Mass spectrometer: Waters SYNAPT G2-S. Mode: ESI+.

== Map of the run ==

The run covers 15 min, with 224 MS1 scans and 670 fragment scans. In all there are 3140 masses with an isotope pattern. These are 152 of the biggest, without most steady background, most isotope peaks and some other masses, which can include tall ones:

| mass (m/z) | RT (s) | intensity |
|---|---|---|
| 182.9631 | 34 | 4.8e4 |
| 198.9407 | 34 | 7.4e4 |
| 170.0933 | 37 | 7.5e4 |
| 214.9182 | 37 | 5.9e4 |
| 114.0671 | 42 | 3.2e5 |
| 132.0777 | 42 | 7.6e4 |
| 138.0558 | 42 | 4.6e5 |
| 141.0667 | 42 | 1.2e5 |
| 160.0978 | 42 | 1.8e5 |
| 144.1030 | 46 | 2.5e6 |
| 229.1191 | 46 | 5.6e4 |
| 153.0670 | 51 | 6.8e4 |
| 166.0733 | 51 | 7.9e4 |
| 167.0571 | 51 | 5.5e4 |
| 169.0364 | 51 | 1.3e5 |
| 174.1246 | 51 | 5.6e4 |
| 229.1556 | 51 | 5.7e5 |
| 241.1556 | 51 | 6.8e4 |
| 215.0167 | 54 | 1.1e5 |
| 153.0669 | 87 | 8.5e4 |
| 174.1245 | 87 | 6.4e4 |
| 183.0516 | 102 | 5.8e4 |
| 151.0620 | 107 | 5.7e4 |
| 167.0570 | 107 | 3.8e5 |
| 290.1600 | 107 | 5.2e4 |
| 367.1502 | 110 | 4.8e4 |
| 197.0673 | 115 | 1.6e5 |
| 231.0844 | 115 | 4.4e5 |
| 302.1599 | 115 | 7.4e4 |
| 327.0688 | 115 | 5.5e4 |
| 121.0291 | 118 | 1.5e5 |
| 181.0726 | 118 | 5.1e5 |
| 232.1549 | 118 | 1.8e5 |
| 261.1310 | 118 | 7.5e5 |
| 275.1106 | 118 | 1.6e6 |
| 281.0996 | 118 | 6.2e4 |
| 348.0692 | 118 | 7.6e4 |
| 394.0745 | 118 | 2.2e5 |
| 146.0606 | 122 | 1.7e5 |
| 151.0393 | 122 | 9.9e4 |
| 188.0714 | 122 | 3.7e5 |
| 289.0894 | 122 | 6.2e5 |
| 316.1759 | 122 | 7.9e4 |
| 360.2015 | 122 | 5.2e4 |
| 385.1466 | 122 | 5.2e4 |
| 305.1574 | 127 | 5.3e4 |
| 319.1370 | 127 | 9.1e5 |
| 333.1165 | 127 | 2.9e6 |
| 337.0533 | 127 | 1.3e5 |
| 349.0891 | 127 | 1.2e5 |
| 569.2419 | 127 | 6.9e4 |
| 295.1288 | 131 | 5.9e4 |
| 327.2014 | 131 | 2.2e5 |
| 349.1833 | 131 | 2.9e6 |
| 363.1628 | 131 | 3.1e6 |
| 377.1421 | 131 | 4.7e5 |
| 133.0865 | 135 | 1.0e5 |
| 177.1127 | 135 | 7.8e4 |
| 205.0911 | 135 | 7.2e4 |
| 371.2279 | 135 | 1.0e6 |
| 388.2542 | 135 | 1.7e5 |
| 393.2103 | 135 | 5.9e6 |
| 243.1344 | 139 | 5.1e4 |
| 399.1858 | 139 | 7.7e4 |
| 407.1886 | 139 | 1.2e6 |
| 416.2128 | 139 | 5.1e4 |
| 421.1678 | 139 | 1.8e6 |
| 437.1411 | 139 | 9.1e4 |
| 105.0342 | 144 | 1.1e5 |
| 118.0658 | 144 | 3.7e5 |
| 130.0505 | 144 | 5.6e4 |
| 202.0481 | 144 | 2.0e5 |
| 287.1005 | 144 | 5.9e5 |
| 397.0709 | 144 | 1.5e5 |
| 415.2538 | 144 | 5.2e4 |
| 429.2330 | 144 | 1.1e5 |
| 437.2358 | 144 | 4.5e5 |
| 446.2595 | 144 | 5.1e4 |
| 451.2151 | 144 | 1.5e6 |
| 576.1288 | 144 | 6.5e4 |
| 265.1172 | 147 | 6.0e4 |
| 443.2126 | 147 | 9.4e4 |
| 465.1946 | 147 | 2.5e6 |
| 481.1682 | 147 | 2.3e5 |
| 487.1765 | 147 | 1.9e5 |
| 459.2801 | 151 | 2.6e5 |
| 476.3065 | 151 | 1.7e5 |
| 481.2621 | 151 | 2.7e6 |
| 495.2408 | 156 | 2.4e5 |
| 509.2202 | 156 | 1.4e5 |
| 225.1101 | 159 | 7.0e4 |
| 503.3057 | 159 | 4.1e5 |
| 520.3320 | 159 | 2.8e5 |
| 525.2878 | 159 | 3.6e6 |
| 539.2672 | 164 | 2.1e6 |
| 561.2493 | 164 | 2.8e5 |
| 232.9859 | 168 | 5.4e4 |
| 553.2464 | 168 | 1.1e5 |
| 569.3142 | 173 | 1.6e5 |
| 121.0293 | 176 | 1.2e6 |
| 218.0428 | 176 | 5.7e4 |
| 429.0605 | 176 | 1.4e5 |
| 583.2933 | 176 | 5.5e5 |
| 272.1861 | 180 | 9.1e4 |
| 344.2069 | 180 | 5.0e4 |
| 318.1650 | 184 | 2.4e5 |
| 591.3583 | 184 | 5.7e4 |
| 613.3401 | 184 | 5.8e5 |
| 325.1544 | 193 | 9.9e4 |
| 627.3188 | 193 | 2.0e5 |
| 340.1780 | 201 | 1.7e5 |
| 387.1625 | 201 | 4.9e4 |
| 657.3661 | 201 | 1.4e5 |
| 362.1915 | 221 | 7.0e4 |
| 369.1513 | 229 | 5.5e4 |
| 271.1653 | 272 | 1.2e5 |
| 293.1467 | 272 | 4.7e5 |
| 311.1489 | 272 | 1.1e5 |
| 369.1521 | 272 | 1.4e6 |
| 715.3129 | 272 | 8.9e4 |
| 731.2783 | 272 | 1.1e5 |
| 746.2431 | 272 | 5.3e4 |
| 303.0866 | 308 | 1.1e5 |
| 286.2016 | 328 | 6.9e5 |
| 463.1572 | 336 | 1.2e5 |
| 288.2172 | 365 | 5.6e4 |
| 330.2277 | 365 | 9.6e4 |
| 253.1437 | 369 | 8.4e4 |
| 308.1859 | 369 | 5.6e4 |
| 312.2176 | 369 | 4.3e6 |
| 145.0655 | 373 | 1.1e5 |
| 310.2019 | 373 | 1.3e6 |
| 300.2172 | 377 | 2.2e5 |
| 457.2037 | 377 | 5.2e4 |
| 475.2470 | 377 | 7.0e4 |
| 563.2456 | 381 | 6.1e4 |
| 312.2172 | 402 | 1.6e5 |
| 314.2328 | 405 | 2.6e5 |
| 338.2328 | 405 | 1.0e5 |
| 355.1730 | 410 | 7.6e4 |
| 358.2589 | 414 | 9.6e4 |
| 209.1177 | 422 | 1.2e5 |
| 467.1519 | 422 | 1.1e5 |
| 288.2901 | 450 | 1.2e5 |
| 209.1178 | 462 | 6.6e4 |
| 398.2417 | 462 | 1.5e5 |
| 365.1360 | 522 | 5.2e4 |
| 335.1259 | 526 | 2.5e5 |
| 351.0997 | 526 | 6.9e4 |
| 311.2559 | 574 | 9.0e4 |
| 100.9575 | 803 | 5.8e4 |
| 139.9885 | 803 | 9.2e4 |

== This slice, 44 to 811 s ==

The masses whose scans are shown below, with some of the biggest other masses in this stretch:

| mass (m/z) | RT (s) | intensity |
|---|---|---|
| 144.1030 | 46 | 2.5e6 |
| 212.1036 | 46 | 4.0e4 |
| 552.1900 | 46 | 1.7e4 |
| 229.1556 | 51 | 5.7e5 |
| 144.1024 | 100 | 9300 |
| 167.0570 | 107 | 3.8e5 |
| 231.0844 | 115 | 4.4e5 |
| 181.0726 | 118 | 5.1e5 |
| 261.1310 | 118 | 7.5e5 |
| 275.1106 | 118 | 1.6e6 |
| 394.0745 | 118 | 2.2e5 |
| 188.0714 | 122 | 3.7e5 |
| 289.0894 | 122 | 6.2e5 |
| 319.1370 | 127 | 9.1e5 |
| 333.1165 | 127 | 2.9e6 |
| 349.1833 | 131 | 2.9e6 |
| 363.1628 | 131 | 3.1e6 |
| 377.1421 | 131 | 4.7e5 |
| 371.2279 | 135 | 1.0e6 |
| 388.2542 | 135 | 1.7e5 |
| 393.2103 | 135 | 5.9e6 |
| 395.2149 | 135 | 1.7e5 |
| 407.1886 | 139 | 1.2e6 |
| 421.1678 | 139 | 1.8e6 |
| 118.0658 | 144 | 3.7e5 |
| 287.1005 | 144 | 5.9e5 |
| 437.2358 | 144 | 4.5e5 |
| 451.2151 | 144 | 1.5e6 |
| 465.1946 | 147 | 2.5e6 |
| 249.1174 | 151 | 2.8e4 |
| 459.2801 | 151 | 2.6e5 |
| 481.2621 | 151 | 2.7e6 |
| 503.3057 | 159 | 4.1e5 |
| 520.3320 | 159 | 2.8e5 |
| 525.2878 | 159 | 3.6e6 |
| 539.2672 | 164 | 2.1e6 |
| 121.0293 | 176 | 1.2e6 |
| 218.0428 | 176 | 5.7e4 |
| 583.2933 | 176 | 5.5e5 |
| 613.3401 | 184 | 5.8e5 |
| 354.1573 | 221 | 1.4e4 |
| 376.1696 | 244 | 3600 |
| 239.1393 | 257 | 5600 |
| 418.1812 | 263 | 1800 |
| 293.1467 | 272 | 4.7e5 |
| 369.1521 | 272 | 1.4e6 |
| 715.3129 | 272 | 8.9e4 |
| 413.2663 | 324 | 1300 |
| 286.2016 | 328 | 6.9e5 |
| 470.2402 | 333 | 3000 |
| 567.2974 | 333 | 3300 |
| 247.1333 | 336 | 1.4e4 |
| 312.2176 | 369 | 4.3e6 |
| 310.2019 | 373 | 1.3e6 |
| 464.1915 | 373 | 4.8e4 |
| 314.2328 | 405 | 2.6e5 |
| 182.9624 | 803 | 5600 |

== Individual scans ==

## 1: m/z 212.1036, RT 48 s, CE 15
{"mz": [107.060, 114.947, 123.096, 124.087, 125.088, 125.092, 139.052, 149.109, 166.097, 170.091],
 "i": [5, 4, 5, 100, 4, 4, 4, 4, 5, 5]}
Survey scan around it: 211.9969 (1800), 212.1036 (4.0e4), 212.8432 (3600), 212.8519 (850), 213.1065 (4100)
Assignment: Likely formula C9H13N3O3 ([M+H]+, ion C9H14N3O3+). Likely class: Carboxylic acids and derivatives.
Assigned peaks:
- 166.097 C8H12N3O+ (loss of CH2O2)
- 124.087 C6H10N3+ (loss of C3H4O3)
- 107.060 C6H7N2+ (loss of C3H7NO3)
Ranked candidates for C9H13N3O3 [M+H]+:
- N-Acetyl-1-methyl-histidine, CC(=O)NC(Cc1cn(C)cn1)C(=O)O (0.31)
- something else (0.69)

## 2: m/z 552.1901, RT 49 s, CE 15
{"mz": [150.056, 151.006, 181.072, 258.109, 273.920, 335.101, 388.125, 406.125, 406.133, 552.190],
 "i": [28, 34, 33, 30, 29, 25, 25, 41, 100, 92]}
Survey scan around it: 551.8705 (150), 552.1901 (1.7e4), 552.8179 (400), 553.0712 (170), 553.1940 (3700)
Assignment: Mass differences fit C6H10O4 to 406.133.

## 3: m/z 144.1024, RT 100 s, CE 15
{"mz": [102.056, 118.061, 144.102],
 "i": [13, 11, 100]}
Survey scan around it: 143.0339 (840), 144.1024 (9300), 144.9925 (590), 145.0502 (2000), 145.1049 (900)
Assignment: The ion is C7H14NO2+.
Assigned peaks:
- 144.102 C7H14NO2+ precursor
- 102.056 C4H8NO2+ (loss of C3H6)

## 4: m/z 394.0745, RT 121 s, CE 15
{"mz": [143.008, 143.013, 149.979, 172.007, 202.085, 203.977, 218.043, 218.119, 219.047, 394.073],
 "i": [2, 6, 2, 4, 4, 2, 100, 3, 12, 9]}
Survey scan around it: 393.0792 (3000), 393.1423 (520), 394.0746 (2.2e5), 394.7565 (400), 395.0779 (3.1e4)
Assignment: Likely formula C15H17NO10 ([M+Na]+, ion C15H17NNaO10+).
Assigned peaks:
- 394.073 C15H17NNaO10+ precursor
- 218.043 C9H9NNaO4+ (loss of C6H8O6)
Ranked candidates for C15H17NO10 [M+Na]+:
- O=C(O)CNC(=O)c1ccccc1OC1OC(C(=O)O)C(O)C(O)C1O (0.20)
- salicyluric beta-glucuronide, O=C(CNC(=O)c1ccccc1O)OC1OC(C(=O)O)C(O)C(O)C1O (0.04)
- something else (0.76)

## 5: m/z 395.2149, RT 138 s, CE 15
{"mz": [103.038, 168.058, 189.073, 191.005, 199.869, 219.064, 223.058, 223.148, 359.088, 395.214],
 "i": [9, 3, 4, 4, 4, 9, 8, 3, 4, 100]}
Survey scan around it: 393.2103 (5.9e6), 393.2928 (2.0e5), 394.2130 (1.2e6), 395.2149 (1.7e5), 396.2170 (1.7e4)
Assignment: Small ions: 103.038 C4H7O3+.

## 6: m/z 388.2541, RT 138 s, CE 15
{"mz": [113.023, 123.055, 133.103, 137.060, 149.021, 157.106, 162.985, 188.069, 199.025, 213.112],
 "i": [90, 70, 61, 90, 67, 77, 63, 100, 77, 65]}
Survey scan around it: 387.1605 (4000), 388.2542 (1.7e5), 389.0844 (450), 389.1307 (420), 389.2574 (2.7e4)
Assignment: Best ion formula, uncertain: C16H38NO9+. This scan alone may not settle the call. Much of the strong signal is not assigned to this ion.

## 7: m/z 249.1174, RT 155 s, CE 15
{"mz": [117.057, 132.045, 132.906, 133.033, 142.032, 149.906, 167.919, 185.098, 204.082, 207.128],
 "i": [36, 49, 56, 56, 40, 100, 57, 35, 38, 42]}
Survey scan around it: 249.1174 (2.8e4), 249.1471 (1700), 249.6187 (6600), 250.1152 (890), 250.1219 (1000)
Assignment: No confident match or formula.

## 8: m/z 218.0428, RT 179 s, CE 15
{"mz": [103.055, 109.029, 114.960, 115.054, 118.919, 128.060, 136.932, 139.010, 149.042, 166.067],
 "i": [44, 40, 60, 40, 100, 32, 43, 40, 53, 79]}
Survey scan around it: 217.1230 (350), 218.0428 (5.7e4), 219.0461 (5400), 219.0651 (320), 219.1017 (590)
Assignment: Best ion formula, uncertain: C9H9NNaO4+. This ion alone may not settle the call. Much of the strong signal is not assigned to this ion.

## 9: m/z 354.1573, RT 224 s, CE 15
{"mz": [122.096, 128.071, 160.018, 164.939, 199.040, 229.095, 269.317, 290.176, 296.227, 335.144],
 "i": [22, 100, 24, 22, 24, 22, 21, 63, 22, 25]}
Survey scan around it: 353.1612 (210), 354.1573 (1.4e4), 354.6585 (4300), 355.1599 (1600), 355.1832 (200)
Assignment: Small ions: 122.096 C8H12N+.

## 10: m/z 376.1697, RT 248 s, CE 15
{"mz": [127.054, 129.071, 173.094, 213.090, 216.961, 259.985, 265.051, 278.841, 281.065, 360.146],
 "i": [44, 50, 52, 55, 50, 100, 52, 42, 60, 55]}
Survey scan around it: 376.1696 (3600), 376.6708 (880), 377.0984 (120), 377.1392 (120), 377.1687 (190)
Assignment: Small ions: 129.071 C10H9+.

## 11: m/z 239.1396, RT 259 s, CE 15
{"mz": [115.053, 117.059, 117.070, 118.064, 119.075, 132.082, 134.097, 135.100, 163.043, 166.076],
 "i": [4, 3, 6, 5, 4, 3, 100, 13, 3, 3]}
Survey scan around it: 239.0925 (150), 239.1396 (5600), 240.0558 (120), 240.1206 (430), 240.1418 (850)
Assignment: Likely formula C12H18N2O3 ([M+H]+, ion C12H19N2O3+). Likely class: Carboxylic acids and derivatives.
Assigned peaks:
- 134.097 C9H12N+ (loss of C3H7NO3)
- 118.064 C8H8N+ (loss of C4H11NO3)
- 117.070 C9H9+ (loss of C3H10N2O3)
Ranked candidates for C12H18N2O3 [M+H]+:
- CC(=O)NC(CCCCn1cccc1)C(=O)O (in silico) (0.21)
- something else (0.79)

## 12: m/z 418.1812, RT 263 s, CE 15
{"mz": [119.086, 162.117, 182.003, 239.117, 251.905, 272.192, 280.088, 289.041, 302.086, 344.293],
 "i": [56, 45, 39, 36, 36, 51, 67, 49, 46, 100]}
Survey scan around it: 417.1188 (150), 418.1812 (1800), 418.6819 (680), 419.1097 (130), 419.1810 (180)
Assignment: Small ions: 119.086 C9H11+. The spectrum may be mixed.

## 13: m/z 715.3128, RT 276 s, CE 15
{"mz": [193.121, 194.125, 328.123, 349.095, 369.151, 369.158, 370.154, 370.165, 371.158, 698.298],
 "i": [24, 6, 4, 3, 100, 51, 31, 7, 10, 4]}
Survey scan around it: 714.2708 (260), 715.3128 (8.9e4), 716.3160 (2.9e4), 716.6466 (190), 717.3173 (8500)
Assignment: Best ion formula, uncertain: C32H53NNaO13S+. What was isolated is the M+1 isotope of that ion.

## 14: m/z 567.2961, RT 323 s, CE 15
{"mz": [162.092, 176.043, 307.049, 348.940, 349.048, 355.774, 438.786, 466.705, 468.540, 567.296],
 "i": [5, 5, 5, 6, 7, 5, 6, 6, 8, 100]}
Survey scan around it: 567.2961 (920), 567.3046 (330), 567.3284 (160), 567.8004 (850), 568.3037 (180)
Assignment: Likely multiply charged ion. This ion alone may not settle the call. The spectrum may be mixed.

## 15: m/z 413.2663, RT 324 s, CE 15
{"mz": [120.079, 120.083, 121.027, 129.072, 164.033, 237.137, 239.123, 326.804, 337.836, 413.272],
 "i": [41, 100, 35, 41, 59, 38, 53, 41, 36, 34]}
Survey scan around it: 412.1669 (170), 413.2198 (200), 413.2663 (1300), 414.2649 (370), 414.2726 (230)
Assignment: No confident match or formula. The spectrum may be mixed.

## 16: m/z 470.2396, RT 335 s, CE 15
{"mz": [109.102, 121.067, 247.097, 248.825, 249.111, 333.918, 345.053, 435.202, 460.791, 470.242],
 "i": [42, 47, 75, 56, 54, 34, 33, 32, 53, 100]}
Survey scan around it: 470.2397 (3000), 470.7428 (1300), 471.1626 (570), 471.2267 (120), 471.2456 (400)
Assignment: Mass differences fit H2O + NH3 to 435.202. Small ions: 109.102 C8H13+.

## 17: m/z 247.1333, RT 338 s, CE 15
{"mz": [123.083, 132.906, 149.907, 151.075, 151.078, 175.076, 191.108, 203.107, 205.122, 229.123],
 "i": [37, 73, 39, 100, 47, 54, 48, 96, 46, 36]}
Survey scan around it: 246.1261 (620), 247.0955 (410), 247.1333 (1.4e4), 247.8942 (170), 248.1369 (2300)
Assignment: The ion is C15H19O3+.
Assigned peaks:
- 229.123 C15H17O2+ (loss of H2O)
- 205.122 C13H17O2+ (loss of C2H2O)
- 203.107 C13H15O2+ (loss of C2H4O)
- 191.108 C12H15O2+ (loss of C3H4O)
- 175.076 C11H11O2+ (loss of C4H8O)
- 151.075 C9H11O2+ (loss of C6H8O)

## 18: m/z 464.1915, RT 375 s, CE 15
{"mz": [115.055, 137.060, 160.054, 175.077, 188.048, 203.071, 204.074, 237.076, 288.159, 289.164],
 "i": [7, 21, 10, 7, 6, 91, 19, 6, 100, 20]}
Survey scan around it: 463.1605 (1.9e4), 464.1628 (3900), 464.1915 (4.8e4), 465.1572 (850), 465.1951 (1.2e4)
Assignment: Likely formula C23H29NO9 ([M+H]+, ion C23H30NO9+). Likely class: Organooxygen compounds.
Assigned peaks:
- 288.159 C17H22NO3+ (loss of C6H8O6)
- 237.076 C12H13O5+
- 203.071 C12H11O3+
- 175.077 C11H11O2+
- 137.060 C8H9O2+
- 115.055 C9H7+
Ranked candidates for C23H29NO9 [M+H]+:
- COc1cc(C=CC=CC(=O)N2CCCCC2)ccc1OC1OC(C(=O)O)C(O)C(O)C1O (in silico) (0.21)
- COc1ccc(C=CC=CC(=O)N2CCCCC2)cc1OC1OC(C(=O)O)C(O)C(O)C1O (in silico) (0.03)
- something else (0.76)

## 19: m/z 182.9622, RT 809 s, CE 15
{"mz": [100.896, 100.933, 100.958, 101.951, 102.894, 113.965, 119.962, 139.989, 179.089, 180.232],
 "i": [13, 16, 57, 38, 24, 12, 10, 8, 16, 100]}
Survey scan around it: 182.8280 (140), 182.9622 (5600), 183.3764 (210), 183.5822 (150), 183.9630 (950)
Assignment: Likely inorganic or metal-containing ion. This scan alone may not settle the call.

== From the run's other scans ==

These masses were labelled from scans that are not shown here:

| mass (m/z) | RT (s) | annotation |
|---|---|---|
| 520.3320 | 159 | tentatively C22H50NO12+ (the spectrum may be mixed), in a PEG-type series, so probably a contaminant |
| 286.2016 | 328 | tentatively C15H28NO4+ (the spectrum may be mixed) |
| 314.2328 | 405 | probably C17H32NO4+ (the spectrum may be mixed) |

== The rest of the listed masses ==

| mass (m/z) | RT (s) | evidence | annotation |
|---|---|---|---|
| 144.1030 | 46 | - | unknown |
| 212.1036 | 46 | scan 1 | probably C9H13N3O3 [M+H]+ |
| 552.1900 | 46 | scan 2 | unknown |
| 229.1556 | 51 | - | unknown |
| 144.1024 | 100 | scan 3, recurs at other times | C7H14NO2+ (perhaps background, or a peak's tail) |
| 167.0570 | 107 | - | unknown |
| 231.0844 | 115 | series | probably an ethoxylated polymer, in a series 44.026 Da apart in neutral mass |
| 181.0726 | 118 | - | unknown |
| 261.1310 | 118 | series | probably an ethoxylated polymer, in a series 44.026 Da apart in neutral mass |
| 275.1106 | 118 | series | probably an ethoxylated polymer, in a series 44.026 Da apart in neutral mass |
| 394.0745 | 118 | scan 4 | probably C15H17NO10 [M+Na]+ |
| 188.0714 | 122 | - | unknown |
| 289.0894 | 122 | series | probably an ethoxylated polymer, in a series 44.026 Da apart in neutral mass |
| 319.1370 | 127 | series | probably an ethoxylated polymer, in a series 44.026 Da apart in neutral mass |
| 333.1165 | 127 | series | probably an ethoxylated polymer, in a series 44.026 Da apart in neutral mass |
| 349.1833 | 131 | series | probably an ethoxylated polymer, in a series 44.026 Da apart in neutral mass |
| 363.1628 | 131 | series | probably an ethoxylated polymer, in a series 44.026 Da apart in neutral mass |
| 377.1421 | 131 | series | probably an ethoxylated polymer, in a series 44.026 Da apart in neutral mass |
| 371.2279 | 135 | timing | probably [M+H]+ of the molecule that gives 388.2542 (tentatively C16H34O9), in a PEG-type series, so probably a contaminant |
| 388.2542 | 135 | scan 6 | tentatively C16H38NO9+ (the spectrum may be mixed), which with 371.2279 and 393.2103 fits [M+NH4]+ of C16H34O9, in a PEG-type series, so probably a contaminant |
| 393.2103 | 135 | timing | probably [M+Na]+ of the molecule that gives 388.2542 (tentatively C16H34O9), in a PEG-type series, so probably a contaminant |
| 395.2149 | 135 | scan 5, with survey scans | probably an isotope peak of 393.2103 |
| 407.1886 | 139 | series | probably an ethoxylated polymer, in a series 44.026 Da apart in neutral mass |
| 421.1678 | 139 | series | probably an ethoxylated polymer, in a series 44.026 Da apart in neutral mass |
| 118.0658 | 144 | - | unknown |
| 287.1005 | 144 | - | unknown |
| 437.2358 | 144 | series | probably an ethoxylated polymer, in a series 44.026 Da apart in neutral mass |
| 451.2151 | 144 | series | probably an ethoxylated polymer, in a series 44.026 Da apart in neutral mass |
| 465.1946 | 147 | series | probably an ethoxylated polymer, in a series 44.026 Da apart in neutral mass |
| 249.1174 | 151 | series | probably an ethoxylated polymer, in a series 44.026 Da apart in neutral mass |
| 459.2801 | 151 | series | probably an ethoxylated polymer, in a series 44.026 Da apart in neutral mass |
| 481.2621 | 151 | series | probably an ethoxylated polymer, in a series 44.026 Da apart in neutral mass |
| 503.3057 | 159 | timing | probably [M+H]+ of the molecule that gives 520.3320 (tentatively C22H46O12), in a PEG-type series, so probably a contaminant |
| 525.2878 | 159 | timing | probably [M+Na]+ of the molecule that gives 520.3320 (tentatively C22H46O12), in a PEG-type series, so probably a contaminant |
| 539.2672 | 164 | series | probably an ethoxylated polymer, in a series 44.026 Da apart in neutral mass |
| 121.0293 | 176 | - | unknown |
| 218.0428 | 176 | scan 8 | tentatively C9H9NNaO4+ (the spectrum may be mixed) |
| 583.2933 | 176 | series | probably an ethoxylated polymer, in a series 44.026 Da apart in neutral mass |
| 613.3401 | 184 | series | probably an ethoxylated polymer, in a series 44.026 Da apart in neutral mass |
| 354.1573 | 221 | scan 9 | unknown |
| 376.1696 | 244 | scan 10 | unknown |
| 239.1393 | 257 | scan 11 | probably C12H18N2O3 [M+H]+ |
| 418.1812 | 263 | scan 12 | unknown |
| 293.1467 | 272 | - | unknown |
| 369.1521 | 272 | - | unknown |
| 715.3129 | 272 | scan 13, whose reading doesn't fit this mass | unknown |
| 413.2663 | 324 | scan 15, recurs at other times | unknown (perhaps background, or a peak's tail) |
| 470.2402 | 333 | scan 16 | unknown |
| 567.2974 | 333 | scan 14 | probably a multiply charged ion, in a PEG-type series, so probably a contaminant |
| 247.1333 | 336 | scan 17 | C15H19O3+ |
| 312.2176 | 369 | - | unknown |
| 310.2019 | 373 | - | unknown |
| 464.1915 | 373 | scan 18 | probably C23H29NO9 [M+H]+ |
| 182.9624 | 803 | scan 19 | probably an inorganic or metal-containing ion |

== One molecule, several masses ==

- At 135 s, 3 masses probably come from one molecule, C16H34O9, in a PEG-type series, so probably a contaminant: 388.2542 [M+NH4]+, 371.2279 [M+H]+ and 393.2103 [M+Na]+.
- At 159 s, 3 masses probably come from one molecule, C22H46O12, in a PEG-type series, so probably a contaminant: 520.3320 [M+NH4]+, 503.3057 [M+H]+ and 525.2878 [M+Na]+.